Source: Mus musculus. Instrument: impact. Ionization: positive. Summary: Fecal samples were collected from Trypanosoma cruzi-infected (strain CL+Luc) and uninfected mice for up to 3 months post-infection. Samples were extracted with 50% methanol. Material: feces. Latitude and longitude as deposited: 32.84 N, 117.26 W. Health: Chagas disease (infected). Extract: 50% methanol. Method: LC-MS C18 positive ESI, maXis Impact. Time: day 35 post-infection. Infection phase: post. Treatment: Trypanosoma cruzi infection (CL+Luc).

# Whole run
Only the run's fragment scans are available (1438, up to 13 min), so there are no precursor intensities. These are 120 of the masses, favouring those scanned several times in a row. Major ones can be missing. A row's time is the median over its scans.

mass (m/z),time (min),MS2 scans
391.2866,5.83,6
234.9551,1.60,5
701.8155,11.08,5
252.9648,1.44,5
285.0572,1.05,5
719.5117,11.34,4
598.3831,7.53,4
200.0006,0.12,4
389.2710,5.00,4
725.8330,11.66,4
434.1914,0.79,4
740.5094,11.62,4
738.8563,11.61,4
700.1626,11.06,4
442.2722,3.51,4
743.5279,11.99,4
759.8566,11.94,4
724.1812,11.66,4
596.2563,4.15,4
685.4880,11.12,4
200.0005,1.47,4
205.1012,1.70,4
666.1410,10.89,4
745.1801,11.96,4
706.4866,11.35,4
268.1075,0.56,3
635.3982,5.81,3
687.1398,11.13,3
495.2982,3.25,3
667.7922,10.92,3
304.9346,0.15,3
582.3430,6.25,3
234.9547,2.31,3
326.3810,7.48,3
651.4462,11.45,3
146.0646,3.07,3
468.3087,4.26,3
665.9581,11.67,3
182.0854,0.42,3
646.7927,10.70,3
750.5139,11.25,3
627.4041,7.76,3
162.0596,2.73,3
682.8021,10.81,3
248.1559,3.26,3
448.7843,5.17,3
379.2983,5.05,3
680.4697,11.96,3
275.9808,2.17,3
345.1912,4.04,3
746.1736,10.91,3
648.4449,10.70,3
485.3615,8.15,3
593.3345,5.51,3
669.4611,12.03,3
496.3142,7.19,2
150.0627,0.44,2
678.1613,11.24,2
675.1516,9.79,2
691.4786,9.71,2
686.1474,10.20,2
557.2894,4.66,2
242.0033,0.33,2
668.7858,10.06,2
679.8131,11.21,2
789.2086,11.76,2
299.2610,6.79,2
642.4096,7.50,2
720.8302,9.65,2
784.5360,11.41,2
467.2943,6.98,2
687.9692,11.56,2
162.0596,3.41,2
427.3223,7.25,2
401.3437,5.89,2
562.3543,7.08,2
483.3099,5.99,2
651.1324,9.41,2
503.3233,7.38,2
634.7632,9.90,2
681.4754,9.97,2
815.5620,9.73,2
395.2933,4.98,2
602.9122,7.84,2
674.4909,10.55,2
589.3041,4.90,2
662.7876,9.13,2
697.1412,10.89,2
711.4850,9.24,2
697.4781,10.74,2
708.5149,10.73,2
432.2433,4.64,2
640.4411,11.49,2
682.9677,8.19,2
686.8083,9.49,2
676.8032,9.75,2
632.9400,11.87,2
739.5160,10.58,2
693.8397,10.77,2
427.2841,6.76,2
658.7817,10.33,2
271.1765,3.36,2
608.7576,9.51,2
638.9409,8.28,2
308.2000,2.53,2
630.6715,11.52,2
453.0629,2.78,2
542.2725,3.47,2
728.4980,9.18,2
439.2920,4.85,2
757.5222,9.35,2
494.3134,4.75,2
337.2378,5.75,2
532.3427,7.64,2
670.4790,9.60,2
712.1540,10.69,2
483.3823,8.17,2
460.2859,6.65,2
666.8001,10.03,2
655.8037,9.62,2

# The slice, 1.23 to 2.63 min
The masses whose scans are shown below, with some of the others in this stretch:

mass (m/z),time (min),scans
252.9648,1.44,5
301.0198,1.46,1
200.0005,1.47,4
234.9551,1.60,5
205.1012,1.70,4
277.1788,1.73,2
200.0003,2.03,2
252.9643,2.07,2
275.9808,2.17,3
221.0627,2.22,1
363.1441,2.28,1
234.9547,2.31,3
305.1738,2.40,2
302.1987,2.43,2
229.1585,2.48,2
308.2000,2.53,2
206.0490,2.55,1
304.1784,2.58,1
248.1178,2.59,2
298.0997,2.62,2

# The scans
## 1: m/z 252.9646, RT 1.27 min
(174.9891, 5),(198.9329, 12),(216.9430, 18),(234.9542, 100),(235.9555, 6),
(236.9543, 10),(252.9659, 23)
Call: Likely inorganic or metal-containing ion. Confidence 0.80.

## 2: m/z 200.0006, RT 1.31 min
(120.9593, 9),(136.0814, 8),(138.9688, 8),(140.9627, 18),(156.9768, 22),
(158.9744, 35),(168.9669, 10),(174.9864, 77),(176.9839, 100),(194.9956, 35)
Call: Likely inorganic or metal-containing ion. Confidence 0.80.

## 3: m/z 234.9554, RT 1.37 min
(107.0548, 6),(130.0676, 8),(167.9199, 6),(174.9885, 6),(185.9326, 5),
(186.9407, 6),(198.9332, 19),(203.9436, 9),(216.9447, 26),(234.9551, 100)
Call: Likely inorganic or metal-containing ion. Confidence 0.80.

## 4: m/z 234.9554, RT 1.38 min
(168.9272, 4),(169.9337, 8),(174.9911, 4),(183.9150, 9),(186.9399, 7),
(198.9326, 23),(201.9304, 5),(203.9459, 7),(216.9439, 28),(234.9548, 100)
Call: Likely inorganic or metal-containing ion. Confidence 0.80.

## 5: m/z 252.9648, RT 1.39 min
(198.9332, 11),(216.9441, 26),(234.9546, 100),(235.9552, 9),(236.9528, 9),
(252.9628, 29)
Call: Likely inorganic or metal-containing ion. Confidence 0.80.

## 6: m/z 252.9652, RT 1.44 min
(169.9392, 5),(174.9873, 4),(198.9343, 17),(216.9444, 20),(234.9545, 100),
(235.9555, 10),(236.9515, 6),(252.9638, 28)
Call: Likely inorganic or metal-containing ion. Confidence 0.80.

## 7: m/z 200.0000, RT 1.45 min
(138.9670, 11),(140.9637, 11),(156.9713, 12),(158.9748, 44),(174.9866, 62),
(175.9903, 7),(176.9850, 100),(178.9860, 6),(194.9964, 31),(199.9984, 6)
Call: Likely inorganic or metal-containing ion. Confidence 0.80.

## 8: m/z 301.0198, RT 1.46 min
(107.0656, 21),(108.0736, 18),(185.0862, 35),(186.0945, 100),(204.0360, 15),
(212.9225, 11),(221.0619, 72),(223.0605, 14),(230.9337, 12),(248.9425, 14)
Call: Neutral losses: SO3 to 221.0619. No formula scored well. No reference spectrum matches.

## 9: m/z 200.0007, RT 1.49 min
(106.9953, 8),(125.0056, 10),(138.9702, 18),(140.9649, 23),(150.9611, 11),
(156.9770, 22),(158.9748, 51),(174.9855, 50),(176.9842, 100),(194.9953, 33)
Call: Likely inorganic or metal-containing ion. Confidence 0.80.

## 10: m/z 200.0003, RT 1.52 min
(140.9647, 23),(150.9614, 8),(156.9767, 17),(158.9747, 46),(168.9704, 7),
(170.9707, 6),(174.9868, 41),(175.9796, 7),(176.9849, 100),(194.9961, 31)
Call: Likely inorganic or metal-containing ion. Confidence 0.80.

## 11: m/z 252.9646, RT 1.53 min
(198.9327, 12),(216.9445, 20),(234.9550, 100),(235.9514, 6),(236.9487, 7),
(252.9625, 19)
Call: Likely inorganic or metal-containing ion. Confidence 0.80.

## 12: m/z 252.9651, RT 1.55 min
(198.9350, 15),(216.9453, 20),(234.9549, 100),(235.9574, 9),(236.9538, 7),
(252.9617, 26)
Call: Likely inorganic or metal-containing ion. Confidence 0.80.

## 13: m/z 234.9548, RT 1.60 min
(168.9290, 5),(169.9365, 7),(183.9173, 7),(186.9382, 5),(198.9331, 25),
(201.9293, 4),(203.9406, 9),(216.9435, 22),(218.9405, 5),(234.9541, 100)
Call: Likely inorganic or metal-containing ion. Confidence 0.80.

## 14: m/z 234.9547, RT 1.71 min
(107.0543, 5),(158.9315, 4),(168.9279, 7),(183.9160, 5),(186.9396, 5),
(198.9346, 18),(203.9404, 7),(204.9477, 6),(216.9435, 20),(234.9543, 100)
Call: Likely inorganic or metal-containing ion. Confidence 0.80.

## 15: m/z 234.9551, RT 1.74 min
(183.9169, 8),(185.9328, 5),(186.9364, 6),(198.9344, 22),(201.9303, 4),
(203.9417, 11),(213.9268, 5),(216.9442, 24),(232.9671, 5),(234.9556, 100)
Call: Likely inorganic or metal-containing ion. Confidence 0.80.

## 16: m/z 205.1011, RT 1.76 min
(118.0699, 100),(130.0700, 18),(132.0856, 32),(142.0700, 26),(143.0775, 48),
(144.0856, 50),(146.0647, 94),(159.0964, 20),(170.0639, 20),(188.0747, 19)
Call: Likely formula C11H12N2O2 ([M+H]+, ion C11H13N2O2+). Much of the strong signal is not assigned to this ion.

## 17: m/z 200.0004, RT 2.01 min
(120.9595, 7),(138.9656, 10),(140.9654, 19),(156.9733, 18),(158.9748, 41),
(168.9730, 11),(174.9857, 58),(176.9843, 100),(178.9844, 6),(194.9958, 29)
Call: Likely inorganic or metal-containing ion. Confidence 0.80.

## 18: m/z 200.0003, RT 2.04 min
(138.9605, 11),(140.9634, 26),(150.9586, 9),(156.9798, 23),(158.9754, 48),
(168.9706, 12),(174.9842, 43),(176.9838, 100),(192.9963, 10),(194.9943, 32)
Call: Likely inorganic or metal-containing ion. Confidence 0.80.

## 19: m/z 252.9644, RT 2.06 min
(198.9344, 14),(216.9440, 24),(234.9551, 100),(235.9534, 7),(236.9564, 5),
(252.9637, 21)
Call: Likely inorganic or metal-containing ion. Confidence 0.80.

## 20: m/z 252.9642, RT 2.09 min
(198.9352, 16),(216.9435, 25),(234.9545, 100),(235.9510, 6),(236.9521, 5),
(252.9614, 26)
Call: Likely inorganic or metal-containing ion. Confidence 0.80.

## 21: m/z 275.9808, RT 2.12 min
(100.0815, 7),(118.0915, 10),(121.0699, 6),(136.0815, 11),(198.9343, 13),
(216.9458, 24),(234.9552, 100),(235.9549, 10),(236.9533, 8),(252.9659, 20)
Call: Likely inorganic or metal-containing ion. Confidence 0.80.

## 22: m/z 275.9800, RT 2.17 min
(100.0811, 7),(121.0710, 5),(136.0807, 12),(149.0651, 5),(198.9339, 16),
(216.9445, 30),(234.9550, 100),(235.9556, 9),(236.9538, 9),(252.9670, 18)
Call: Likely inorganic or metal-containing ion. Confidence 0.80.

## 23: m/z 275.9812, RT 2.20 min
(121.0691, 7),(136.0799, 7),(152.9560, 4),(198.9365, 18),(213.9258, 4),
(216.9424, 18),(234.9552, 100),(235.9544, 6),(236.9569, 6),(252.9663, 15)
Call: Likely inorganic or metal-containing ion. Confidence 0.80.

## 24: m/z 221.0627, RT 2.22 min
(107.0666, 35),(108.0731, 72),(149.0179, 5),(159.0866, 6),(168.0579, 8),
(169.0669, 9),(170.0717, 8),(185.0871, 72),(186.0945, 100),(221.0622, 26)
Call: Tentative composition C9H15Cl2N2+. A better scan would help confirm this. Much of the strong signal is not assigned to this ion.

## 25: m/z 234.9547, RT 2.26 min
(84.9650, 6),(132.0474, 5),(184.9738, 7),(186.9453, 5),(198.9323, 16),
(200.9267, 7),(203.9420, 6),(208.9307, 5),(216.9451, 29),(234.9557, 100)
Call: Likely inorganic or metal-containing ion. A better scan would help confirm this. Confidence 0.76.

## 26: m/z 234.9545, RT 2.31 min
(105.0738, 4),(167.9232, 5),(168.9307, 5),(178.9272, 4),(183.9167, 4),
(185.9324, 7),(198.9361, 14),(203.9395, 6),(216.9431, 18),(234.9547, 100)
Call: Likely inorganic or metal-containing ion. A better scan would help confirm this. Confidence 0.78.

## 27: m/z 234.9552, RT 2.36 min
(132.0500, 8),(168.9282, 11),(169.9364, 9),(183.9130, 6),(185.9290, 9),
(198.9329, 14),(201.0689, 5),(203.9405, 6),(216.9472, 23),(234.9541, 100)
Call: Likely inorganic or metal-containing ion. Confidence 0.80.

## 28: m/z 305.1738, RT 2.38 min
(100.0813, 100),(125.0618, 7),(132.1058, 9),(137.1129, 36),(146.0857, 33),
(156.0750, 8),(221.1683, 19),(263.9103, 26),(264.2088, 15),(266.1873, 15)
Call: Tentative composition C13H25N2O6+. A better scan would help confirm this. Much of the strong signal is not assigned to this ion.

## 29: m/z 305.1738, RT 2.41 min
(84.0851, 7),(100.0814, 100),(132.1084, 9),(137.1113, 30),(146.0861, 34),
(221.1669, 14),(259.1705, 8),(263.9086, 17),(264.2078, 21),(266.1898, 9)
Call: Tentative composition C13H25N2O6+. A better scan would help confirm this. Much of the strong signal is not assigned to this ion.

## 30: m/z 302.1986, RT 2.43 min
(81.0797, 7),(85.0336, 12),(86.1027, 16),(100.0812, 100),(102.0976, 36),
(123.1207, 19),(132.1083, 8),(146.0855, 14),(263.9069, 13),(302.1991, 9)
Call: Tentative composition C15H28NO5+. A better scan would help confirm this. Much of the strong signal is not assigned to this ion.

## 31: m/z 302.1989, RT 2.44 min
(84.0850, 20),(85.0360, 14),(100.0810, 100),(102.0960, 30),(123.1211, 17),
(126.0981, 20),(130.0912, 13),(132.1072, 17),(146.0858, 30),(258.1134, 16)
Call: Tentative composition C15H28NO5+. Much of the strong signal is not assigned to this ion.

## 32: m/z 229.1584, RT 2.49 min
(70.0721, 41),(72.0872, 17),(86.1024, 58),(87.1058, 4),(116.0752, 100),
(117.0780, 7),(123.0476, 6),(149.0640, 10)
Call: Tentative composition C16H21O+. May be an in-source fragment. Much of the strong signal is not assigned to this ion.

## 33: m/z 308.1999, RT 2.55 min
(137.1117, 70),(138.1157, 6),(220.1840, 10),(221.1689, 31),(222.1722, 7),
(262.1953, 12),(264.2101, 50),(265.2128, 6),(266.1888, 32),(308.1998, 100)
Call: Likely formula C16H25N3O3 ([M+H]+, ion C16H26N3O3+). A better scan would help confirm this. Confidence 0.78.
Fragment ions:
308.1998 C16H26N3O3+ precursor
266.1888 C14H24N3O2+ (loss of C2H2O)
264.2101 C15H26N3O+ (loss of CO2)
262.1953 C15H24N3O+ (loss of CH2O2)

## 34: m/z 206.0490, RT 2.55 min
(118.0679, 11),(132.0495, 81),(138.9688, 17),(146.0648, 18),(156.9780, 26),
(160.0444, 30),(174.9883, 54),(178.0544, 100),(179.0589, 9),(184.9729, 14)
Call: Tentative composition C7H12NO4S+. A better scan would help confirm this. Confidence 0.72.
Fragment ions:
178.0544 C6H12NO3S+ (loss of CO)
160.0444 C6H10NO2S+ (loss of CH2O2)
132.0495 C5H10NOS+ (loss of C2H2O3)
118.0679 C5H12NS+ (loss of C2O4)

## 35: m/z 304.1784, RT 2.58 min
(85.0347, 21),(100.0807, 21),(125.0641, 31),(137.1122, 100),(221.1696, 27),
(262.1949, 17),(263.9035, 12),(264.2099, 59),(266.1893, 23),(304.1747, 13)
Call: Tentative composition C14H26NO6+. A better scan would help confirm this. Much of the strong signal is not assigned to this ion.

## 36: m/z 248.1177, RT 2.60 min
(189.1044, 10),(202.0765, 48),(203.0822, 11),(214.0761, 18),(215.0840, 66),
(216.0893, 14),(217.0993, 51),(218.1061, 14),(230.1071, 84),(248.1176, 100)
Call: Neutral losses: H2O to 230.1071, CH2O to 218.1061, C2H6O to 202.0765. Candidate ion formulas, none certain: C10H19ClN3O2+, score 0.15. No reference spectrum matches.

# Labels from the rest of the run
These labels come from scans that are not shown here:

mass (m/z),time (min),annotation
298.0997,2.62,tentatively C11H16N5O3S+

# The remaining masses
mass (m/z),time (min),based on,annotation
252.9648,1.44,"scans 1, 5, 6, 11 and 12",probably an inorganic or metal-containing ion
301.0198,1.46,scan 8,unassigned
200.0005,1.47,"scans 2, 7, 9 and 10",probably an inorganic or metal-containing ion
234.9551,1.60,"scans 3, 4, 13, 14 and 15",probably an inorganic or metal-containing ion
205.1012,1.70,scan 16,probably C11H12N2O2 [M+H]+ (the spectrum may be mixed)
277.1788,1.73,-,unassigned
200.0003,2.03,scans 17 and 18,probably an inorganic or metal-containing ion
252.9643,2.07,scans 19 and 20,probably an inorganic or metal-containing ion
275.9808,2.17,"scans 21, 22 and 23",probably an inorganic or metal-containing ion
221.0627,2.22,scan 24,tentatively C9H15Cl2N2+ (the spectrum may be mixed)
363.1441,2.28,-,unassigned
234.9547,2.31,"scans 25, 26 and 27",probably an inorganic or metal-containing ion
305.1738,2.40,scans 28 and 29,tentatively C13H25N2O6+ (the spectrum may be mixed)
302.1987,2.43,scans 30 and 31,tentatively C15H28NO5+ (the spectrum may be mixed)
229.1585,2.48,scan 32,tentatively C16H21O+ (the spectrum may be mixed)
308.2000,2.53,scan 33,probably C16H25N3O3 [M+H]+
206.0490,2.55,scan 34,tentatively C7H12NO4S+
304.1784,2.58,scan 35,tentatively C14H26NO6+ (the spectrum may be mixed)
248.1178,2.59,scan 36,unassigned